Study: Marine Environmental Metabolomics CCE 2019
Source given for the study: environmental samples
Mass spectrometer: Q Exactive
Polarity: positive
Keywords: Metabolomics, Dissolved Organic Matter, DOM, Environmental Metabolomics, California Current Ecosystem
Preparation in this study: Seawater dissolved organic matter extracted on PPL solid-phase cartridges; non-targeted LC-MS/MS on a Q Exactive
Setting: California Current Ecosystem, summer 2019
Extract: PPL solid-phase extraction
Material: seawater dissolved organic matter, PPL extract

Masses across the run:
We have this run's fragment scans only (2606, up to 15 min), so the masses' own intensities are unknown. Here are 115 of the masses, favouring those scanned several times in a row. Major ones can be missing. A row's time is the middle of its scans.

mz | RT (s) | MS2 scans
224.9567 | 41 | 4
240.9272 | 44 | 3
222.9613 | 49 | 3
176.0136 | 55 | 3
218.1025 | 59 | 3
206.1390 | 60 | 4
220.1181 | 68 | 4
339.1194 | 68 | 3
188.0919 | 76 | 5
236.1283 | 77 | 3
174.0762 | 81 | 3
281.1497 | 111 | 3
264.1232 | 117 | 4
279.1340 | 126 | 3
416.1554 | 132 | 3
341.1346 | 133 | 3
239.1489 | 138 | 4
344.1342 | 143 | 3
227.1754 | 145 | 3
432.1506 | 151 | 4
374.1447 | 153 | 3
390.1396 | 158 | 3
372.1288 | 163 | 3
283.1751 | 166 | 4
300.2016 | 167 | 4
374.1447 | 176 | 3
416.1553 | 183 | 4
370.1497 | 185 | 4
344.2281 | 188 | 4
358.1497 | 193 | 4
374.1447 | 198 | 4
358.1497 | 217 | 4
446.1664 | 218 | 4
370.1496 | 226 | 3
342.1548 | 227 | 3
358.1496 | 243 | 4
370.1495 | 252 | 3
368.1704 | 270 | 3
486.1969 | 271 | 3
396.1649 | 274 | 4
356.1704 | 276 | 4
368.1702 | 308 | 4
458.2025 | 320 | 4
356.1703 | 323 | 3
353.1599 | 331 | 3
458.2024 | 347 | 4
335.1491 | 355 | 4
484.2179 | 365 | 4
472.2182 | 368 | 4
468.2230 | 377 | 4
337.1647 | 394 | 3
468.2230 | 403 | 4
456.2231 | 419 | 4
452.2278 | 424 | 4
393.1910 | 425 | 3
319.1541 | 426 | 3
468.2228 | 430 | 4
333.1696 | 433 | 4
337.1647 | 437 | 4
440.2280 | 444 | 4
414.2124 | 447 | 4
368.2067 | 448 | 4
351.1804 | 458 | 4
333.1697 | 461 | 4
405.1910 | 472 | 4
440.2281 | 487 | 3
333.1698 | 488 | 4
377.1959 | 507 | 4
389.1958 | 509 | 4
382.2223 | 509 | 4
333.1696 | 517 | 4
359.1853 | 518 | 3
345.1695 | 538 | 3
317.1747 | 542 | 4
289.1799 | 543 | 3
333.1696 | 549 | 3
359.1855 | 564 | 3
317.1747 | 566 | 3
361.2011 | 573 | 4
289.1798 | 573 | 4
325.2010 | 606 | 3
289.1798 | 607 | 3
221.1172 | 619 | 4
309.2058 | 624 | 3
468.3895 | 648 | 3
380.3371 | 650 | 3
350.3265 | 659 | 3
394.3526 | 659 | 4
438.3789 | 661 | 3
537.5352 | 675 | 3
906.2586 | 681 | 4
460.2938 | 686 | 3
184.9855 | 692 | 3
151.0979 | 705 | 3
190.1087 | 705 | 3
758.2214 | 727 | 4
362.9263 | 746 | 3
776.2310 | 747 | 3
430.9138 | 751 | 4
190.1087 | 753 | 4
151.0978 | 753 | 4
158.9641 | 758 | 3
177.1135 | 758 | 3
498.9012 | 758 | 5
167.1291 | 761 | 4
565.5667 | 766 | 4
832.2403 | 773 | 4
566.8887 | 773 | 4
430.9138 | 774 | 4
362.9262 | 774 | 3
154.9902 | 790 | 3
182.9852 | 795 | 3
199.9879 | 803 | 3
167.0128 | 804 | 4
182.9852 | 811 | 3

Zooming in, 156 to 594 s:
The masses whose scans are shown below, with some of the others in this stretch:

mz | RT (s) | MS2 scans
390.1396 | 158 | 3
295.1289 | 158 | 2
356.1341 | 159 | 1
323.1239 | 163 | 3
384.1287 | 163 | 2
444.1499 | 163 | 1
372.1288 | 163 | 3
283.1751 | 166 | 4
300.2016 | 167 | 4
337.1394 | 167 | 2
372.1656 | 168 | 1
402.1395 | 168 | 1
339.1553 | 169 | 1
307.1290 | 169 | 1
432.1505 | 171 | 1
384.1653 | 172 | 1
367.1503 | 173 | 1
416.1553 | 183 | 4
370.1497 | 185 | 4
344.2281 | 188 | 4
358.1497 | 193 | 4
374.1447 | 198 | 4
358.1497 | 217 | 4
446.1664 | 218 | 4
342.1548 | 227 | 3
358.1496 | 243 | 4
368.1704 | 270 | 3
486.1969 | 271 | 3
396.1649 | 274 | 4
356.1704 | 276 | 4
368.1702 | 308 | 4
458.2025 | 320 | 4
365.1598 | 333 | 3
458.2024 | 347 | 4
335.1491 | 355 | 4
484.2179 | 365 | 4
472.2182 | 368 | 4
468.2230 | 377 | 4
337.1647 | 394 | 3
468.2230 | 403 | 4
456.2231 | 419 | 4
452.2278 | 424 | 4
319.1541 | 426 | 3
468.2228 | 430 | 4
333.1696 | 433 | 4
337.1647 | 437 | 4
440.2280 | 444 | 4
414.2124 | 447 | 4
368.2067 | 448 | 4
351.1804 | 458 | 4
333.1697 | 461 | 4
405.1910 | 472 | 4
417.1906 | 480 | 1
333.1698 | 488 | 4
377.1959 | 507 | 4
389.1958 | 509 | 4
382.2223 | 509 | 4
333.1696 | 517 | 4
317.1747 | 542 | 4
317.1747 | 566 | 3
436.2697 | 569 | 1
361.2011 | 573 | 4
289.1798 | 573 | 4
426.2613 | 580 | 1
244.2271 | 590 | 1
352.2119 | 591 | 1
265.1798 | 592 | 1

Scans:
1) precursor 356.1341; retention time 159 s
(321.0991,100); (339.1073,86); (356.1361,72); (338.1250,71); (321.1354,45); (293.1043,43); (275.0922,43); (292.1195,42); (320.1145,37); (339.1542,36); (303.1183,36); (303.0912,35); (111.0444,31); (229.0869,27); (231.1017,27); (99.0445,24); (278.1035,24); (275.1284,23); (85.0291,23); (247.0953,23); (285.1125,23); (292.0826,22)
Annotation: Tentative composition C16H22NO8+.
Assigned peaks: m/z 85.0291 C4H5O2+; m/z 99.0445 C5H7O2+; m/z 111.0444 C6H7O2+; m/z 229.0869 C14H13O3+; m/z 231.1017 C14H15O3+; m/z 275.0922 C15H15O5+; m/z 278.1035 C14H16NO5+ (C2H6O3 lost); m/z 292.0826 C14H14NO6+; m/z 292.1195 C15H18NO5+ (CH2O2 + H2O lost); m/z 320.1145 C16H18NO6+ (2 H2O lost); m/z 321.0991 C16H17O7+ (H2O + NH3 lost); m/z 338.1250 C16H20NO7+ (H2O lost); m/z 356.1361 precursor

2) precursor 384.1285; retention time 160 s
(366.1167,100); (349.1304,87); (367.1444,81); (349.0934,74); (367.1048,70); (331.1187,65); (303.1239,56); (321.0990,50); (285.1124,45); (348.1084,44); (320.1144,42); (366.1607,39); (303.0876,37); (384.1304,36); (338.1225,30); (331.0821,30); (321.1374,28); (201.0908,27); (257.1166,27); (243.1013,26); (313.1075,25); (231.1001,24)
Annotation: Tentative composition C17H22NO9+.
Assigned peaks: m/z 201.0908 C13H13O2+; m/z 303.0876 C16H15O6+; m/z 320.1144 C16H18NO6+ (CH2O2 + H2O lost); m/z 321.0990 C16H17O7+ (CH5NO2 lost); m/z 331.0821 C17H15O7+ (2 H2O + NH3 lost); m/z 348.1084 C17H18NO7+ (2 H2O lost); m/z 349.0934 C17H17O8+ (H2O + NH3 lost); m/z 367.1048 C17H19O9+ (NH3 lost); m/z 384.1304 precursor

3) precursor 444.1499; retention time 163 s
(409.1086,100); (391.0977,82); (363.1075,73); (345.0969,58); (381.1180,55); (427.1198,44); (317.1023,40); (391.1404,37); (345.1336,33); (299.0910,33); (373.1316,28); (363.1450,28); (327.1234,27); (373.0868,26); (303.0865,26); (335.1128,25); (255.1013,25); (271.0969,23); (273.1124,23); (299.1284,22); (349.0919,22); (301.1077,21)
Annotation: Ion C19H26NO11+, likely [M+NH4]+ of C19H22O11; structure open.

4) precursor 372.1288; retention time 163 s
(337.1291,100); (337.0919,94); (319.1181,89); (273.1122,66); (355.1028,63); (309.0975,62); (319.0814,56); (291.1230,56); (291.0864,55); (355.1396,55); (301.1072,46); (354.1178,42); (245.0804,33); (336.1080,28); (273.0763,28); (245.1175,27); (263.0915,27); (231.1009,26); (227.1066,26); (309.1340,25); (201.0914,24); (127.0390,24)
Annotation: Ion formula C16H22NO9+; adduct and structure open.

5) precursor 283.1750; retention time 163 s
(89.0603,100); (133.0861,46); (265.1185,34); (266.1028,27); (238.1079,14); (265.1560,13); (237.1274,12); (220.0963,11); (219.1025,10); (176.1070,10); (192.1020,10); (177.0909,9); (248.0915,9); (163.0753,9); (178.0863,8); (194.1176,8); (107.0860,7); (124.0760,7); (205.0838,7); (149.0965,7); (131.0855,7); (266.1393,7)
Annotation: Fragments with one fitting formula: 149.0965 C10H13O+, 133.0861 C6H13O3+, 124.0760 C7H10NO+, 107.0860 C8H11+, 89.0603 C4H9O2+. Possible markers: 133.0861 (polyethylene glycol unit), 89.0603 (polyethylene glycol unit).

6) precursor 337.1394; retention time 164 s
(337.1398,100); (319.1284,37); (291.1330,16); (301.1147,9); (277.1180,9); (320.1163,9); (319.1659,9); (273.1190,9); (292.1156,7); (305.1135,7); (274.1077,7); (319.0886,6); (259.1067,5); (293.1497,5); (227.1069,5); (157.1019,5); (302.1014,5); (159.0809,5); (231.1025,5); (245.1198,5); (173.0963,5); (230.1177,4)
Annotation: Tentative composition C16H21N2O6+. A better scan would help confirm this.

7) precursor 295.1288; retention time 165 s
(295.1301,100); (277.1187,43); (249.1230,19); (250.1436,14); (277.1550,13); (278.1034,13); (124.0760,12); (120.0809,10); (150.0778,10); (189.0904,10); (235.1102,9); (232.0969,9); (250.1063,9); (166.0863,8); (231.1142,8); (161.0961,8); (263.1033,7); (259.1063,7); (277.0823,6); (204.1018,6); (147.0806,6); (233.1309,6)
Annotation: [M+H]+ of C14H18N2O5; a weak lead is NC(=O)CCC(NC(Cc1ccccc1)C(=O)O)C(=O)O or something close to it.
Assigned peaks: m/z 120.0809 C8H10N+; m/z 124.0760 C7H10NO+; m/z 147.0806 C10H11O+; m/z 161.0961 C11H13O+; m/z 166.0863 C9H12NO2+; m/z 204.1018 C12H14NO2+ (C2H5NO3 lost); m/z 231.1142 C13H15N2O2+ (CH2O2 + H2O lost); m/z 232.0969 C13H14NO3+ (CH5NO2 lost); m/z 263.1033 C13H15N2O4+ (CH4O lost); m/z 277.1187 C14H17N2O4+ (H2O lost); m/z 278.1034 C14H16NO5+ (NH3 lost); m/z 295.1301 precursor
Structure candidates for C14H18N2O5 [M+H]+, most likely first: NC(=O)CCC(NC(Cc1ccccc1)C(=O)O)C(=O)O: 0.10; Glutamylphenylalanine, NC(CCC(=O)NC(Cc1ccccc1)C(=O)O)C(=O)O: 0.03; something else: 0.87

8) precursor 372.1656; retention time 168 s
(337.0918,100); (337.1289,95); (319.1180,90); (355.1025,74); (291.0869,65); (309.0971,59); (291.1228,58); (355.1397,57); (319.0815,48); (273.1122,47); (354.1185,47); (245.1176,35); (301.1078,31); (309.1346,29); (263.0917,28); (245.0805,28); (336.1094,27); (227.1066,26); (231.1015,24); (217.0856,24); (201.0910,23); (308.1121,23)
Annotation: Ion C17H26NO8+, likely [M+NH4]+ of C17H22O8; structure open.
Assigned peaks: m/z 201.0910 C13H13O2+; m/z 227.1066 C15H15O2+; m/z 231.1015 C14H15O3+; m/z 245.1176 C15H17O3+; m/z 263.0917 C14H15O5+; m/z 273.1122 C16H17O4+; m/z 291.0869 C15H15O6+; m/z 301.1078 C17H17O5+; m/z 309.0971 C15H17O7+; m/z 309.1346 C16H21O6+ (CH5NO2 lost); m/z 319.1180 C17H19O6+ (2 H2O + NH3 lost); m/z 337.1289 C17H21O7+ (H2O + NH3 lost); m/z 355.1397 C17H23O8+ (NH3 lost)

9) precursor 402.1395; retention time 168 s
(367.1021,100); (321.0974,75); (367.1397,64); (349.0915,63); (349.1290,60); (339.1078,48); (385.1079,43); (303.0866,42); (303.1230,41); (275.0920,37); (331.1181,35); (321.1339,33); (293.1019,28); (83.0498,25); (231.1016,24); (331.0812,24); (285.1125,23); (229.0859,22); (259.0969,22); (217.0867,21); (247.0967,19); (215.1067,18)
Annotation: Ion C17H24NO10+, likely [M+NH4]+ of C17H20O10; structure open.

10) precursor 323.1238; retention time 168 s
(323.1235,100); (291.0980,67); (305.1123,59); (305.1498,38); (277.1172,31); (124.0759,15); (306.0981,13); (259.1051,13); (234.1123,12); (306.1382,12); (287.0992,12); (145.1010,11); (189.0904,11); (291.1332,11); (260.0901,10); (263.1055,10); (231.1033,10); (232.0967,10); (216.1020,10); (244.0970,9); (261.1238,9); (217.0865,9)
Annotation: Ion formula C15H19N2O6+; adduct and structure open.

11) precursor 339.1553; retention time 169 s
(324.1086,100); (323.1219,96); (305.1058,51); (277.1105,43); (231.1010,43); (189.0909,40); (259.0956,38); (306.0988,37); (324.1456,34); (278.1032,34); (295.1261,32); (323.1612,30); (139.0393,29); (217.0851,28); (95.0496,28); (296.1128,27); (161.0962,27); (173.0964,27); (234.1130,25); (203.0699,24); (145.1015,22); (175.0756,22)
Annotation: Ion formula C16H23N2O6+; adduct and structure open. A better scan would help confirm this.

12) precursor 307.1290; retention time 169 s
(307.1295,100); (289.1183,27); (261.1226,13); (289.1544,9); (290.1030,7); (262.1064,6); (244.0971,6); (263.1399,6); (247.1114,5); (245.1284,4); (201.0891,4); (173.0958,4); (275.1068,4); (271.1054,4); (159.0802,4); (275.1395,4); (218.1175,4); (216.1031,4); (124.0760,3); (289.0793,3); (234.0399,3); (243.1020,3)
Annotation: Tentative composition C15H19N2O5+.

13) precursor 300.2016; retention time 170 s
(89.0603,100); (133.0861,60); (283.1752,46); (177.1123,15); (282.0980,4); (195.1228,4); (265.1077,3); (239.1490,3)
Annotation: C12H26O7, seen as [M+NH4]+; assigned to Hexaethylene glycol, OCCOCCOCCOCCOCCOCCO. Class: Organooxygen compounds.
Assigned peaks: m/z 89.0603 C4H9O2+; m/z 133.0861 C6H13O3+; m/z 283.1752 C12H27O7+ (NH3 lost)
Structure candidates for C12H26O7 [M+NH4]+, most likely first: Hexaethylene glycol, OCCOCCOCCOCCOCCOCCO: 0.95; something else: 0.05

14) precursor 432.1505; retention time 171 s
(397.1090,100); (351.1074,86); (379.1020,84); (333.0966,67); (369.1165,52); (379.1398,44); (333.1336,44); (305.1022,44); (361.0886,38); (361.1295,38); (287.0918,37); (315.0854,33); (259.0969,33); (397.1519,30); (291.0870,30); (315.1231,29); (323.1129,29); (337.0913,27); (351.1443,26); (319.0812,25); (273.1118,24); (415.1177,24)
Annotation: Ion C18H26NO11+, likely [M+NH4]+ of C18H22O11; structure open.

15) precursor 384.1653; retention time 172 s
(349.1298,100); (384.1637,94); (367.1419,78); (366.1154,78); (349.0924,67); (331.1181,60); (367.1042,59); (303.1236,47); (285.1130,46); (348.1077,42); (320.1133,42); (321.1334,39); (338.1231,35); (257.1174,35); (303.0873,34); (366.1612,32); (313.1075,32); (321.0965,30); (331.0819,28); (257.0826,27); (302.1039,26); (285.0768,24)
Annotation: Precursor loses H2O + NH3 to 349.1298.

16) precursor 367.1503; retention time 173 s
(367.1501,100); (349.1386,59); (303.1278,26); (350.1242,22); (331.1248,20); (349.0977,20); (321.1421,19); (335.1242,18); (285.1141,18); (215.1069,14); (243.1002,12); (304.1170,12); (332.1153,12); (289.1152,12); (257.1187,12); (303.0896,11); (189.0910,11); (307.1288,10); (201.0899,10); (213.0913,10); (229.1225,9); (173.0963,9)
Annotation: Ion formula C17H23N2O7+; adduct and structure open. A better scan would help confirm this.

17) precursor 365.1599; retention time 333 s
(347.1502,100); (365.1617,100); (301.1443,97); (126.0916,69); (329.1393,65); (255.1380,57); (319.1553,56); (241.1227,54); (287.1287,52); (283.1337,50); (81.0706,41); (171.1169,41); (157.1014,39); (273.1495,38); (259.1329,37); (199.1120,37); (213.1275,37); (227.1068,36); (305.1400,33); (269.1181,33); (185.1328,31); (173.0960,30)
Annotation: Ion C19H25O7+, likely [M+H]+ of C19H24O7; structure open.
Assigned peaks: m/z 81.0706 C6H9+; m/z 157.1014 C12H13+; m/z 171.1169 C13H15+; m/z 185.1328 C14H17+; m/z 199.1120 C14H15O+; m/z 213.1275 C15H17O+; m/z 227.1068 C15H15O2+; m/z 241.1227 C16H17O2+; m/z 255.1380 C17H19O2+; m/z 259.1329 C16H19O3+; m/z 269.1181 C17H17O3+; m/z 273.1495 C17H21O3+ (C2H4O4 lost); m/z 283.1337 C18H19O3+; m/z 287.1287 C17H19O4+ (C2H6O3 lost); m/z 301.1443 C18H21O4+ (CH2O2 + H2O lost); m/z 305.1400 C17H21O5+ (C2H4O2 lost); m/z 319.1553 C18H23O5+ (CH2O2 lost); m/z 329.1393 C19H21O5+ (2 H2O lost); m/z 347.1502 C19H23O6+ (H2O lost); m/z 365.1617 precursor

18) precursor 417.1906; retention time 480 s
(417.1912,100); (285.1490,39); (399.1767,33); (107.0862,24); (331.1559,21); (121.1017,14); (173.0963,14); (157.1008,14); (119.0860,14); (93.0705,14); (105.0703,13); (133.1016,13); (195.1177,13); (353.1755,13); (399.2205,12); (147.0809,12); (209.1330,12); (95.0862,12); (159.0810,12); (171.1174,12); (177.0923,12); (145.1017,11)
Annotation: Ion formula C23H29O7+; adduct and structure open.
Assigned peaks: m/z 93.0705 C7H9+; m/z 95.0862 C7H11+; m/z 105.0703 C8H9+; m/z 107.0862 C8H11+; m/z 119.0860 C9H11+; m/z 121.1017 C9H13+; m/z 133.1016 C10H13+; m/z 145.1017 C11H13+; m/z 147.0809 C10H11O+; m/z 159.0810 C11H11O+; m/z 171.1174 C13H15+; m/z 177.0923 C11H13O2+; m/z 195.1177 C15H15+; m/z 209.1330 C16H17+; m/z 285.1490 C18H21O3+; m/z 331.1559 C19H23O5+ (C4H6O2 lost); m/z 353.1755 C22H25O4+ (CH2O2 + H2O lost); m/z 417.1912 precursor

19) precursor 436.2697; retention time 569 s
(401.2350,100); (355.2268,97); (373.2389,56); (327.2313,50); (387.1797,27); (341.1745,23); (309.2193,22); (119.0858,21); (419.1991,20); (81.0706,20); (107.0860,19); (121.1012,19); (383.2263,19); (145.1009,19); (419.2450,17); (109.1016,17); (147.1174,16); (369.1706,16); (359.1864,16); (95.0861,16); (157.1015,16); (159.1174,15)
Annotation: Ion C24H38NO6+, likely [M+NH4]+ of C24H34O6; structure open.
Assigned peaks: m/z 81.0706 C6H9+; m/z 95.0861 C7H11+; m/z 107.0860 C8H11+; m/z 109.1016 C8H13+; m/z 119.0858 C9H11+; m/z 121.1012 C9H13+; m/z 145.1009 C11H13+; m/z 147.1174 C11H15+; m/z 157.1015 C12H13+; m/z 159.1174 C12H15+; m/z 359.1864 C21H27O5+; m/z 373.2389 C23H33O4+ (CH5NO2 lost); m/z 401.2350 C24H33O5+ (H2O + NH3 lost); m/z 419.2450 C24H35O6+ (NH3 lost)
Structure candidates for C24H34O6 [M+NH4]+, most likely first: CC(C)C1=CC23CCC4C(C)(C(=O)O)CCCC4(C)C2CC1C(C(=O)O)C3C(=O)O: 0.15; CC(C)C1=CC23CCC4C(C)(C(=O)O)CCCC4(C)C2CC1C(OC=O)C3C(=O)O: 0.04; something else: 0.81

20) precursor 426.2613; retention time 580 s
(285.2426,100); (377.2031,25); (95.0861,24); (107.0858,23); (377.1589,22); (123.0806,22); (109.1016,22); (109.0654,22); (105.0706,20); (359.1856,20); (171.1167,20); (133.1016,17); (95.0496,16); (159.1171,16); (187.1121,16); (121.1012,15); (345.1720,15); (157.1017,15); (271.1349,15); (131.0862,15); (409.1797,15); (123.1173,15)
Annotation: Fragments are those of a lysophosphatidylethanolamine. Mass fits LPE 14:0, C19H40NO7P, as [M+H]+.
Assigned peaks: m/z 95.0496 C6H7O+; m/z 95.0861 C7H11+; m/z 105.0706 C8H9+; m/z 107.0858 C8H11+; m/z 109.0654 C7H9O+; m/z 109.1016 C8H13+; m/z 121.1012 C9H13+; m/z 123.0806 C8H11O+; m/z 123.1173 C9H15+; m/z 131.0862 C10H11+; m/z 133.1016 C10H13+; m/z 157.1017 C12H13+; m/z 159.1171 C12H15+; m/z 171.1167 C13H15+; m/z 187.1121 C13H15O+; m/z 285.2426 C17H33O3+

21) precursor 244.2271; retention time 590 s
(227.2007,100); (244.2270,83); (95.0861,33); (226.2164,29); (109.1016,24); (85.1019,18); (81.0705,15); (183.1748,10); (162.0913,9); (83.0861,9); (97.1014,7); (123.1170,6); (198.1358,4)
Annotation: [M+H]+ of C14H29NO2; a weak lead is N-lauroylethanolamine, CCCCCCCCCCCC(=O)NCCO or something close to it. Class: Organonitrogen compounds.
Assigned peaks: m/z 81.0705 C6H9+; m/z 83.0861 C6H11+; m/z 85.1019 C6H13+; m/z 95.0861 C7H11+; m/z 97.1014 C7H13+; m/z 109.1016 C8H13+; m/z 123.1170 C9H15+; m/z 183.1748 C12H23O+ (C2H7NO lost); m/z 226.2164 C14H28NO+ (H2O lost); m/z 227.2007 C14H27O2+ (NH3 lost); m/z 244.2270 precursor

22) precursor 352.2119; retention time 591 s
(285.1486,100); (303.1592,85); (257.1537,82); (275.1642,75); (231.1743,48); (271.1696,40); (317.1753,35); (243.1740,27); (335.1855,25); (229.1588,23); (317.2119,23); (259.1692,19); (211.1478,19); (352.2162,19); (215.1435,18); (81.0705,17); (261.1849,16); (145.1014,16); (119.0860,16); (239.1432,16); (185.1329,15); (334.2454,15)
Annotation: Ion C19H30NO5+, likely [M+NH4]+ of C19H26O5; structure open.
Assigned peaks: m/z 81.0705 C6H9+; m/z 119.0860 C9H11+; m/z 145.1014 C11H13+; m/z 185.1329 C14H17+; m/z 215.1435 C15H19O+; m/z 229.1588 C16H21O+; m/z 231.1743 C16H23O+; m/z 239.1432 C17H19O+; m/z 257.1537 C17H21O2+; m/z 261.1849 C17H25O2+ (C2H5NO3 lost); m/z 271.1696 C18H23O2+; m/z 317.1753 C19H25O4+ (H2O + NH3 lost); m/z 335.1855 C19H27O5+ (NH3 lost); m/z 352.2162 precursor

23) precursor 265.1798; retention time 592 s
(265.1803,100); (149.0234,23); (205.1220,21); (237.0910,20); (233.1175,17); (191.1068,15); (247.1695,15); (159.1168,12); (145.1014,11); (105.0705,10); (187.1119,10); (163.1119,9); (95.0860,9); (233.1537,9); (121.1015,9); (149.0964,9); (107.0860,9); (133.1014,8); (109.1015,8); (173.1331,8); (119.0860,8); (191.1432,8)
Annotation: Ion formula C16H25O3+; adduct and structure open.
Assigned peaks: m/z 95.0860 C7H11+; m/z 105.0705 C8H9+; m/z 107.0860 C8H11+; m/z 109.1015 C8H13+; m/z 119.0860 C9H11+; m/z 121.1015 C9H13+; m/z 133.1014 C10H13+; m/z 145.1014 C11H13+; m/z 149.0964 C10H13O+; m/z 159.1168 C12H15+; m/z 163.1119 C11H15O+; m/z 173.1331 C13H17+ (C3H8O3 lost); m/z 187.1119 C13H15O+; m/z 191.1068 C12H15O2+ (C4H10O lost); m/z 191.1432 C13H19O+ (C3H6O2 lost); m/z 233.1537 C15H21O2+ (CH4O lost); m/z 247.1695 C16H23O2+ (H2O lost); m/z 265.1803 precursor

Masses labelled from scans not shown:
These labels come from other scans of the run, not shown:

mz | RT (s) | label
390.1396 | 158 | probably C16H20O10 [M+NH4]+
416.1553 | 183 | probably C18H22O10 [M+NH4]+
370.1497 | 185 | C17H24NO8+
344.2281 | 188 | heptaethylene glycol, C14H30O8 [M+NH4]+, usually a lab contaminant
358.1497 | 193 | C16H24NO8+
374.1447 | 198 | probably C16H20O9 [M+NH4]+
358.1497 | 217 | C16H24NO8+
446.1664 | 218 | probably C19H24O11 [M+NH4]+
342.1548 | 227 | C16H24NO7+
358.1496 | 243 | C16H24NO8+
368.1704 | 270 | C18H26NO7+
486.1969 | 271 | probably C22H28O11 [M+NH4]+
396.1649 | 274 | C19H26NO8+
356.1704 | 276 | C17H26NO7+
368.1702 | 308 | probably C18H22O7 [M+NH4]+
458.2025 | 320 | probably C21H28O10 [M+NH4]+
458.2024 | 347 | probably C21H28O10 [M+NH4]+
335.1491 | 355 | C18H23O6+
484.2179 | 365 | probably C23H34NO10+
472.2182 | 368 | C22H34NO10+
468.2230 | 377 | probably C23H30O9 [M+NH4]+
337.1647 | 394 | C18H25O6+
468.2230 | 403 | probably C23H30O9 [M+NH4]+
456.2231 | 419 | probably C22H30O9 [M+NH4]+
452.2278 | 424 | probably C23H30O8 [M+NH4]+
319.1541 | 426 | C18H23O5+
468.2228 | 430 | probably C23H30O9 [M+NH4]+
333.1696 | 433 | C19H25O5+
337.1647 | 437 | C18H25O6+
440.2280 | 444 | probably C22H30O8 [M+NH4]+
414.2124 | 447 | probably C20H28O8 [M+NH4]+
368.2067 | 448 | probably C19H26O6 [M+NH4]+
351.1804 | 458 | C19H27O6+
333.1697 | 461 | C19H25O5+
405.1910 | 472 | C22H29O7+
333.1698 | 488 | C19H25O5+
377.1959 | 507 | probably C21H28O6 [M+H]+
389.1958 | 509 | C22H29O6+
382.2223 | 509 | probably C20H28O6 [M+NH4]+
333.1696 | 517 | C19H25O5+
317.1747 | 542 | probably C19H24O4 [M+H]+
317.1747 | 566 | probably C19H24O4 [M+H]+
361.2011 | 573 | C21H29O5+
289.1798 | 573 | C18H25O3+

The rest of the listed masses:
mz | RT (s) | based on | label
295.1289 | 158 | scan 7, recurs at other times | tentatively NC(=O)CCC(NC(Cc1ccccc1)C(=O)O)C(=O)O or an isomer, C14H18N2O5 [M+H]+ (perhaps background, or a peak's tail)
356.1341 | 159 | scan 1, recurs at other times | tentatively C16H22NO8+ (perhaps background, or a peak's tail)
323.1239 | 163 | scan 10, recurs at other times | probably C15H19N2O6+ (perhaps background, or a peak's tail)
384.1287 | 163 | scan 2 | tentatively C17H22NO9+
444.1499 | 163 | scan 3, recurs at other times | probably C19H22O11 [M+NH4]+ (perhaps background, or a peak's tail)
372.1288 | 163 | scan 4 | probably C16H22NO9+
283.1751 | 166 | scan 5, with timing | probably [M+H]+ of the molecule that gives 300.2016 (Hexaethylene glycol), usually a lab contaminant
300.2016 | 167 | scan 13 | Hexaethylene glycol, C12H26O7 [M+NH4]+, usually a lab contaminant
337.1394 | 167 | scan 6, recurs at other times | tentatively C16H21N2O6+ (perhaps background, or a peak's tail)
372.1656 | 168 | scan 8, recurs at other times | probably C17H22O8 [M+NH4]+ (perhaps background, or a peak's tail)
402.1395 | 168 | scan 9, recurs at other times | probably C17H20O10 [M+NH4]+ (perhaps background, or a peak's tail)
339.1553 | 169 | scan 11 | probably C16H23N2O6+
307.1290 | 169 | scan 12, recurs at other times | tentatively C15H19N2O5+ (perhaps background, or a peak's tail)
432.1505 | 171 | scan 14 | probably C18H22O11 [M+NH4]+
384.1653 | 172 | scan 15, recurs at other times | not assigned (perhaps background, or a peak's tail)
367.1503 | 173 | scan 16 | probably C17H23N2O7+
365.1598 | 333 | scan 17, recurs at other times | probably C19H24O7 [M+H]+ (perhaps background, or a peak's tail)
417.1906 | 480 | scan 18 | C23H29O7+
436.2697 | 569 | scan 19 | probably C24H34O6 [M+NH4]+
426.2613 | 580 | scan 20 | LPE 14:0, C19H40NO7P [M+H]+
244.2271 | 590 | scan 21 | tentatively N-lauroylethanolamine or an isomer, C14H29NO2 [M+H]+
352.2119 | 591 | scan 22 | probably C19H26O5 [M+NH4]+
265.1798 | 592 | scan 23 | C16H25O3+

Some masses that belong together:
- At 167 s, 2 masses probably come from one molecule, Hexaethylene glycol (C12H26O7), usually a lab contaminant: 300.2016 [M+NH4]+ and 283.1751 [M+H]+.